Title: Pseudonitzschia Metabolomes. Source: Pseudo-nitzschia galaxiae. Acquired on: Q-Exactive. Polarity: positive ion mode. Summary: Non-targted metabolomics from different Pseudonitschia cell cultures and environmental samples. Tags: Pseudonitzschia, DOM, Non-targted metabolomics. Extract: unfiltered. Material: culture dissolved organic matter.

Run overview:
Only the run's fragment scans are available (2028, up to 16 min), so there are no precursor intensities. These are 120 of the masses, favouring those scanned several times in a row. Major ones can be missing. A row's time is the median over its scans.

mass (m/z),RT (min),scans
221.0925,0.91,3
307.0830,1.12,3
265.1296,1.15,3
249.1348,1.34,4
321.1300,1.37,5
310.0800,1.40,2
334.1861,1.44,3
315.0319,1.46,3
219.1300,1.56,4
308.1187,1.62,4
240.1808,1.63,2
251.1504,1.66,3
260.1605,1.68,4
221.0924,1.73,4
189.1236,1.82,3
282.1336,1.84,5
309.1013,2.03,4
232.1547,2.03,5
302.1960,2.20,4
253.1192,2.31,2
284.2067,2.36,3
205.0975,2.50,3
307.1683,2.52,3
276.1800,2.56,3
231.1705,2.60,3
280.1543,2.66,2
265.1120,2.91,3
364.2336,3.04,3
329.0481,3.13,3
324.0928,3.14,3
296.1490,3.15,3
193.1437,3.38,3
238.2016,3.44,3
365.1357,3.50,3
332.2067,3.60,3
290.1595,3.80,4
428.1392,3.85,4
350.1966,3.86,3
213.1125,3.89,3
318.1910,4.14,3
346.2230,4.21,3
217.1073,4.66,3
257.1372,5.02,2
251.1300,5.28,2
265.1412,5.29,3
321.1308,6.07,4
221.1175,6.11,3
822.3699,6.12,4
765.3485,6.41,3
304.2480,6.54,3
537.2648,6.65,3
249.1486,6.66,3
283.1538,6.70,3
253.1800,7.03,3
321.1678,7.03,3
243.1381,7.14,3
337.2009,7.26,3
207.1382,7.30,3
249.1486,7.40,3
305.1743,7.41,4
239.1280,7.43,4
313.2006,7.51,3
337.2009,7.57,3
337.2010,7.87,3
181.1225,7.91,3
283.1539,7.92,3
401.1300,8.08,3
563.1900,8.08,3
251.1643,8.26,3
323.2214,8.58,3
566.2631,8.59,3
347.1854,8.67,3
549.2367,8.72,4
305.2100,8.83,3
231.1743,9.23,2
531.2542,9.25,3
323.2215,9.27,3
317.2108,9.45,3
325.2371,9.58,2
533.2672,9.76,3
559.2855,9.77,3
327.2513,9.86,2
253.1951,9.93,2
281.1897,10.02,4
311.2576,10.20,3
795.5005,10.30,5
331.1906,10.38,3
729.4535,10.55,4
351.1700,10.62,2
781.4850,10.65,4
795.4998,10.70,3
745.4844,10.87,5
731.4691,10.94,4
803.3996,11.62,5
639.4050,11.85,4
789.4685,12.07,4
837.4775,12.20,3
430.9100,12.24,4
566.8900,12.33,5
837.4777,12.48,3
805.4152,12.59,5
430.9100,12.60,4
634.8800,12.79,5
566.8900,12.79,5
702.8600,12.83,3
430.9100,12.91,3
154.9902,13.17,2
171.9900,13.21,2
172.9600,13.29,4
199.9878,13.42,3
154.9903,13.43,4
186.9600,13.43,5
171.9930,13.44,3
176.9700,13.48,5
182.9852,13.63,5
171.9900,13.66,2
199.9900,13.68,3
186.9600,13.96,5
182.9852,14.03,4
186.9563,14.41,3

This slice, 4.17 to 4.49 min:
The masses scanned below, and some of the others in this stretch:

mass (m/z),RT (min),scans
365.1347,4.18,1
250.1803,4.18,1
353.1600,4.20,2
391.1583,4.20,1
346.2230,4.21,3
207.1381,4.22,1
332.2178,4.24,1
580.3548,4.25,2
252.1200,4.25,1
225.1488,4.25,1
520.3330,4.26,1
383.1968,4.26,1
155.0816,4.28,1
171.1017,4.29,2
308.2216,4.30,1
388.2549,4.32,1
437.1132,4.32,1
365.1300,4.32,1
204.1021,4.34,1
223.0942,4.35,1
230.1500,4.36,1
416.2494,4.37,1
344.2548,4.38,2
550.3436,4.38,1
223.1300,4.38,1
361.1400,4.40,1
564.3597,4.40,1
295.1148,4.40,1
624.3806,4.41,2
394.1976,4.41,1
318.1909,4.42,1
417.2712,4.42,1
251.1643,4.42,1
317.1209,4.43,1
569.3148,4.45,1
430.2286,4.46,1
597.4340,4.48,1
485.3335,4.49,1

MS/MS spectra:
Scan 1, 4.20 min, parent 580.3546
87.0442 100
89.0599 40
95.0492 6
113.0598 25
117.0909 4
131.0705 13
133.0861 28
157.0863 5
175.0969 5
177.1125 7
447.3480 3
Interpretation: Ion formula probably C24H54NO14+. Class: Organooxygen compounds.
Fragment ions: 87.0442 = C4H7O2+; 89.0599 = C4H9O2+; 95.0492 = C6H7O+; 113.0598 = C6H9O2+; 117.0909 = C6H13O2+; 131.0705 = C6H11O3+; 133.0861 = C6H13O3+; 157.0863 = C8H13O3+; 175.0969 = C8H15O4+; 177.1125 = C8H17O4+
Possible structures for C24H50O14 [M+NH4]+ (probability): 0.20 OCCOCCOCCOCCOCCOCCOCCOCCOCCOCCOCCOCCOO; 0.04 OCCOCCOCCOCCOCCOCCOOCCOCCOCCOCCOCCOCCO; 0.76 other

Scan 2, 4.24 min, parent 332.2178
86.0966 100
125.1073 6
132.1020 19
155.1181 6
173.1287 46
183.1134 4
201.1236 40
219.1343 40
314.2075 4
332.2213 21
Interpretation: Ion C15H30N3O5+, likely [M+H]+ of C15H29N3O5; structure open.
Fragment ions: 86.0966 = C5H12N+; 125.1073 = C7H13N2+; 132.1020 = C6H14NO2+; 155.1181 = C8H15N2O+; 173.1287 = C8H17N2O2+; 183.1134 = C9H15N2O2+; 201.1236 = C9H17N2O3+; 219.1343 = C9H19N2O4+; 314.2075 = C15H28N3O4+; 332.2213 = C15H30N3O5+ (precursor)
Possible structures for C15H29N3O5 [M+H]+ (probability): 0.11 Ile-Ser-Ile, CCC(C)C(N)C(=O)NC(CO)C(=O)NC(C(=O)O)C(C)CC; 0.06 Leu-Ser-Leu, CC(C)CC(N)C(=O)NC(CO)C(=O)NC(CC(C)C)C(=O)O; 0.04 Ile-Ser-Leu, CCC(C)C(N)C(=O)NC(CO)C(=O)NC(CC(C)C)C(=O)O; 0.04 Leu-Ser-Ile, CCC(C)C(NC(=O)C(CO)NC(=O)C(N)CC(C)C)C(=O)O; 0.75 other

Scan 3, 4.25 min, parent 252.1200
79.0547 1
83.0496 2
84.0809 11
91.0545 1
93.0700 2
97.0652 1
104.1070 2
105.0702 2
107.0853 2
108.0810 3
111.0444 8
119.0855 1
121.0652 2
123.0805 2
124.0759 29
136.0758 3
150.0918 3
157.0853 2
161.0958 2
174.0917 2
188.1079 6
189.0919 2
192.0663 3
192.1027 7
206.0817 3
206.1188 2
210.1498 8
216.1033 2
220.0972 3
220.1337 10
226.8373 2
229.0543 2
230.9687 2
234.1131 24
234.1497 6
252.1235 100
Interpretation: Small ions: 124.0759 C7H10NO+, 123.0805 C8H11O+, 111.0444 C6H7O2+, 108.0810 C7H10N+, 107.0853 C8H11+, 104.1070 C5H14NO+, 97.0652 C6H9O+, 93.0700 C7H9+, 84.0809 C5H10N+, 83.0496 C5H7O+. Formula: undetermined. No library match.

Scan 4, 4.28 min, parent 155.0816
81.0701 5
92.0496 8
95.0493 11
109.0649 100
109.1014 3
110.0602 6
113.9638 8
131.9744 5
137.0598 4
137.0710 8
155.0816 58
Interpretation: Ion C7H11N2O2+, likely [M+H]+ of C7H10N2O2; structure open.

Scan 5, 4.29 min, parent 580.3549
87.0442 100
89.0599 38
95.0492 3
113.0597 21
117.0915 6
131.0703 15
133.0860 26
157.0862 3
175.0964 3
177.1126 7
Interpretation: Ion formula probably C24H54NO14+. Class: Organooxygen compounds.
Fragment ions: 87.0442 = C4H7O2+; 89.0599 = C4H9O2+; 113.0597 = C6H9O2+; 117.0915 = C6H13O2+; 131.0703 = C6H11O3+; 133.0860 = C6H13O3+; 177.1126 = C8H17O4+
Possible structures for C24H50O14 [M+NH4]+ (probability): 0.20 OCCOCCOCCOCCOCCOCCOCCOCCOCCOCCOCCOCCOO; 0.04 OCCOCCOCCOCCOCCOCCOOCCOCCOCCOCCOCCOCCO; 0.76 other

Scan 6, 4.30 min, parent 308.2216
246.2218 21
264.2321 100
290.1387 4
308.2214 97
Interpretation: Ion formula probably C18H30NO3+.
Fragment ions: 246.2218 = C17H28N+; 264.2321 = C17H30NO+; 308.2214 = C18H30NO3+ (precursor)

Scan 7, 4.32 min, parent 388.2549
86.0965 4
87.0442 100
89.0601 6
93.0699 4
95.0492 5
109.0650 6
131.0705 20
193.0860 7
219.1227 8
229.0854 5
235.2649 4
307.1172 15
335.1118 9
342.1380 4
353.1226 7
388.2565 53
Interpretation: [M+NH4]+ of C16H34O9; best candidate, uncertain: Octaethylene glycol, OCCOCCOCCOCCOCCOCCOCCOCCO. This scan alone may not settle the call.
Fragment ions: 87.0442 = C4H7O2+; 89.0601 = C4H9O2+; 95.0492 = C6H7O+; 109.0650 = C7H9O+; 131.0705 = C6H11O3+; 193.0860 = C11H13O3+; 388.2565 = C16H38NO9+ (precursor)
Possible structures for C16H34O9 [M+NH4]+ (probability): 0.52 Octaethylene glycol, OCCOCCOCCOCCOCCOCCOCCOCCO; 0.48 other

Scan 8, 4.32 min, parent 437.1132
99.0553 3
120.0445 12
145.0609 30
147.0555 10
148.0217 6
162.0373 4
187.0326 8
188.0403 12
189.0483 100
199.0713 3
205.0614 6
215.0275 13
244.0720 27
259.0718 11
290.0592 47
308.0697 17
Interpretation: Precursor loses C5H7NO3 to 308.0697. Ranked ion formulas (unconfirmed): C18H21N4O7S+ 0.64. Top candidate: [M+H]+ of C18H20N4O7S. Assuming C18H21N4O7S+: assigned product ions: 308.0697 C13H14N3O4S+, 290.0592 C13H12N3O3S+, 244.0720 C12H10N3O3+, 215.0275 C11H7N2OS+, 205.0614 C10H9N2O3+, 189.0483 C10H9N2S+, 187.0326 C10H7N2S+, 162.0373 C9H8NS+, 148.0217 C8H6NS+, 147.0555 C8H7N2O+, 145.0609 C5H9N2O3+, 120.0445 C7H6NO+. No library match.

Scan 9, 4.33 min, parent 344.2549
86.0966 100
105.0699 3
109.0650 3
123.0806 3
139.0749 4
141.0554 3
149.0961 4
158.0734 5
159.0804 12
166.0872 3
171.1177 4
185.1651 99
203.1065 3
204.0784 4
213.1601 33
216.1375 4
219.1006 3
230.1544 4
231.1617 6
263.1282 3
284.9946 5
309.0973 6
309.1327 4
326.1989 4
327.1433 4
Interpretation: [M+H]+ of C17H33N3O4; a weak lead is Val-Leu-Ile, CCC(C)C(NC(=O)C(CC(C)C)NC(=O)C(N)C(C)C)C(=O)O or something close to it. Class: Polypeptides.
Fragment ions: 86.0966 = C5H12N+; 149.0961 = C10H13O+; 159.0804 = C11H11O+; 185.1651 = C10H21N2O+; 213.1601 = C11H21N2O2+

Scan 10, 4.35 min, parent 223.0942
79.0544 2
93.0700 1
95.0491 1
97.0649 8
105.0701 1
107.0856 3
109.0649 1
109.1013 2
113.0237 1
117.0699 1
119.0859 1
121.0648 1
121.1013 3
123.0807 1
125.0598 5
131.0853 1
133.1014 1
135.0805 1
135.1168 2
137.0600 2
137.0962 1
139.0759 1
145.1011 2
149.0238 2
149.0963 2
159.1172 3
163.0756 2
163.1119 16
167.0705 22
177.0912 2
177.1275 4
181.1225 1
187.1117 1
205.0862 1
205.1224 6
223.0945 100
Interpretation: Ion C10H16NaO4+, likely [M+Na]+ of C10H16O4; structure open.
Fragment ions: 79.0544 = C6H7+; 93.0700 = C7H9+; 95.0491 = C6H7O+; 97.0649 = C6H9O+; 105.0701 = C8H9+; 107.0856 = C8H11+; 109.0649 = C7H9O+; 109.1013 = C8H13+; 113.0237 = C5H5O3+; 119.0859 = C9H11+; 121.0648 = C8H9O+; 121.1013 = C9H13+; 123.0807 = C8H11O+; 125.0598 = C7H9O2+; 131.0853 = C10H11+; 135.0805 = C9H11O+; 137.0600 = C8H9O2+; 139.0759 = C8H11O2+; 149.0963 = C10H13O+; 163.0756 = C10H11O2+; 167.0705 = C9H11O3+; 223.0945 = C10H16NaO4+ (precursor)

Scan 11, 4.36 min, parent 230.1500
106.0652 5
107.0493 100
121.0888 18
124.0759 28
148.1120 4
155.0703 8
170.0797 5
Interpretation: Small ions: 155.0703 C8H11O3+, 124.0759 C7H10NO+, 107.0493 C7H7O+. Ranked ion formulas (unconfirmed): C10H20N3O3+ 0.49. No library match.

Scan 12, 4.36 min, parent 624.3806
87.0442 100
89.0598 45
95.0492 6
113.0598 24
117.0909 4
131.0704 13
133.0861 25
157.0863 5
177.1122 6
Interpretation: Small ions: 133.0861 C6H13O3+, 131.0704 C6H11O3+, 113.0598 C6H9O2+, 95.0492 C6H7O+, 89.0598 C4H9O2+, 87.0442 C4H7O2+. Formula: undetermined. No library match.

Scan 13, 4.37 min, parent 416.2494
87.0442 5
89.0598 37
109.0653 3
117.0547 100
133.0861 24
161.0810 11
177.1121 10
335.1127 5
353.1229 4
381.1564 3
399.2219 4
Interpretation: [M+NH4]+ of C17H34O10; a weak lead is COC(=O)COCCOCCOCCOCCOCCOCCOCCO or something close to it. Class: Carboxylic acids and derivatives.
Fragment ions: 87.0442 = C4H7O2+; 89.0598 = C4H9O2+; 117.0547 = C5H9O3+; 133.0861 = C6H13O3+; 161.0810 = C7H13O4+; 177.1121 = C8H17O4+; 399.2219 = C17H35O10+
Possible structures for C17H34O10 [M+NH4]+ (probability): 0.38 COC(=O)COCCOCCOCCOCCOCCOCCOCCO; 0.62 other

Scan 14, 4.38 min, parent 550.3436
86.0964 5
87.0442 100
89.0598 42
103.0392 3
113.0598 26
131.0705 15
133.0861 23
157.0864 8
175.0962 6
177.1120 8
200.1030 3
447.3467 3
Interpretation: Ion C23H52NO13+, likely [M+NH4]+ of C23H48O13; structure open.
Fragment ions: 87.0442 = C4H7O2+; 89.0598 = C4H9O2+; 113.0598 = C6H9O2+; 131.0705 = C6H11O3+; 133.0861 = C6H13O3+; 157.0864 = C8H13O3+; 175.0962 = C8H15O4+; 177.1120 = C8H17O4+

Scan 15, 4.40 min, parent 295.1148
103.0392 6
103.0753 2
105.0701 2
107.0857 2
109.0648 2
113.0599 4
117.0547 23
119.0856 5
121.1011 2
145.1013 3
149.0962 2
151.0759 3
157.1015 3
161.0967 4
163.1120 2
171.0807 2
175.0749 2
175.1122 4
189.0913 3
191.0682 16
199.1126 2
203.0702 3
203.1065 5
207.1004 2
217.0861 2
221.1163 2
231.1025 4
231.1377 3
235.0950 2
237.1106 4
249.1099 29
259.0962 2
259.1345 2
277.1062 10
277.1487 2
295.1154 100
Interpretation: Ion formula probably C13H20NaO6+. This scan alone may not settle the call.
Fragment ions: 103.0392 = C4H7O3+; 103.0753 = C5H11O2+; 105.0701 = C8H9+; 107.0857 = C8H11+; 109.0648 = C7H9O+; 113.0599 = C6H9O2+; 117.0547 = C5H9O3+; 119.0856 = C9H11+; 121.1011 = C9H13+; 145.1013 = C11H13+; 149.0962 = C10H13O+; 151.0759 = C9H11O2+; 157.1015 = C12H13+; 161.0967 = C11H13O+; 163.1120 = C11H15O+; 171.0807 = C12H11O+; 175.0749 = C11H11O2+; 175.1122 = C12H15O+; 189.0913 = C12H13O2+; 191.0682 = C9H12NaO3+; 203.0702 = C12H11O3+; 203.1065 = C13H15O2+; 217.0861 = C13H13O3+; 235.0950 = C11H16NaO4+; 237.1106 = C11H18NaO4+; 249.1099 = C12H18NaO4+; 295.1154 = C13H20NaO6+ (precursor)

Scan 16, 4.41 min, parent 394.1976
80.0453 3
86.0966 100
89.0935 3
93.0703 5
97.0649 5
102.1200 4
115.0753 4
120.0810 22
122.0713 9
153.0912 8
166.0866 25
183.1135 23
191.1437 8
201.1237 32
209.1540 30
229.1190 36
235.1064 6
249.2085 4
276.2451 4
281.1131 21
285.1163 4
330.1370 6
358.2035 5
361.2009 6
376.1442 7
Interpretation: Ion C19H28N3O6+, likely [M+H]+ of C19H27N3O6; structure open.
Fragment ions: 86.0966 = C5H12N+; 93.0703 = C7H9+; 97.0649 = C6H9O+; 120.0810 = C8H10N+; 122.0713 = C6H8N3+; 153.0912 = C9H13O2+; 166.0866 = C9H12NO2+; 183.1135 = C9H15N2O2+; 191.1437 = C13H19O+; 201.1237 = C9H17N2O3+; 209.1540 = C13H21O2+; 229.1190 = C10H17N2O4+; 281.1131 = C13H17N2O5+

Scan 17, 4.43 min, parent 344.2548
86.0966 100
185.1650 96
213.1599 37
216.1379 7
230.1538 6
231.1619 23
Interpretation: [M+H]+ of C17H33N3O4; a weak lead is Val-Leu-Ile, CCC(C)C(NC(=O)C(CC(C)C)NC(=O)C(N)C(C)C)C(=O)O or something close to it. Class: Polypeptides.
Fragment ions: 86.0966 = C5H12N+; 185.1650 = C10H21N2O+; 213.1599 = C11H21N2O2+; 216.1379 = C14H18NO+; 230.1538 = C15H20NO+; 231.1619 = C15H21NO+•

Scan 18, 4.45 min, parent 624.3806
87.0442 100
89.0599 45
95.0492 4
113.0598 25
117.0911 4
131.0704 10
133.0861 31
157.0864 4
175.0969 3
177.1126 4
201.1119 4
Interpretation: Small ions: 133.0861 C6H13O3+, 131.0704 C6H11O3+, 113.0598 C6H9O2+, 89.0599 C4H9O2+, 87.0442 C4H7O2+. Formula: undetermined. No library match.

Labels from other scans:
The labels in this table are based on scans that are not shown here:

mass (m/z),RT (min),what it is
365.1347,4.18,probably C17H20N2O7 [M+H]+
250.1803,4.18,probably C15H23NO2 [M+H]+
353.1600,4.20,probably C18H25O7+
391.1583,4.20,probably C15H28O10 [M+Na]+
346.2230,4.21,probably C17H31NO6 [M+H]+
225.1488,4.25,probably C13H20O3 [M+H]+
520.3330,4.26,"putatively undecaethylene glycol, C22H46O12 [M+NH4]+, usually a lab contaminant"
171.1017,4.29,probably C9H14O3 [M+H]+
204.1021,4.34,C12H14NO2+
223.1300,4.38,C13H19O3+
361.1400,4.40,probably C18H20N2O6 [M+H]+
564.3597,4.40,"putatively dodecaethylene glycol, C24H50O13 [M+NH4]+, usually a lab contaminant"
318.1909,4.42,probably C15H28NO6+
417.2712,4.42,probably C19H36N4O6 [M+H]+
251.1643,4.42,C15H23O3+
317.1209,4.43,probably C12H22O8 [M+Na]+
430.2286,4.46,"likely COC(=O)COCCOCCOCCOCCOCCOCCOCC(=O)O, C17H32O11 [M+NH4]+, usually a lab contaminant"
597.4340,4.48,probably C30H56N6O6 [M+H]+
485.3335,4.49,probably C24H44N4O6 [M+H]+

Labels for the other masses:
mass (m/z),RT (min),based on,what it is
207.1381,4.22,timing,probably [M+H-H2O]+ of the molecule that gives 225.1488 (C13H20O3)
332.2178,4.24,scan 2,probably C15H29N3O5 [M+H]+
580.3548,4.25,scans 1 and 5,"tentatively C24H54NO14+, in a PEG-type series, so probably a contaminant"
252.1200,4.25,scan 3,unknown
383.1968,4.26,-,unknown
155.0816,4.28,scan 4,probably C7H10N2O2 [M+H]+
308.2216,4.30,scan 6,tentatively C18H30NO3+
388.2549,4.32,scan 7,"tentatively Octaethylene glycol, C16H34O9 [M+NH4]+, usually a lab contaminant"
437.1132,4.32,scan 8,unknown
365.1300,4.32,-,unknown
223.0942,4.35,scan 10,probably C10H16O4 [M+Na]+
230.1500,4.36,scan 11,unknown
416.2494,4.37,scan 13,"tentatively COC(=O)COCCOCCOCCOCCOCCOCCOCCO or an isomer, C17H34O10 [M+NH4]+, usually a lab contaminant"
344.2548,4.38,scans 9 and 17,"tentatively Val-Leu-Ile or an isomer, C17H33N3O4 [M+H]+"
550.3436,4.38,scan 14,probably C23H48O13 [M+NH4]+
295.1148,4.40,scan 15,tentatively C13H20NaO6+
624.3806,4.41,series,"likely a PEG-type polymer or detergent, one of a series with steps of C2H4O"
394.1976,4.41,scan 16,probably C19H27N3O6 [M+H]+
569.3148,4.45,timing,"probably [M+Na]+ of the molecule that gives 564.3597 (putatively dodecaethylene glycol), usually a lab contaminant"

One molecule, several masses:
- At 4.25 min, 2 masses probably come from one molecule, C13H20O3: 225.1488 [M+H]+ and 207.1381 [M+H-H2O]+.
- At 4.40 min, 2 masses probably come from one molecule, putatively dodecaethylene glycol (C24H50O13), usually a lab contaminant: 564.3597 [M+NH4]+ and 569.3148 [M+Na]+.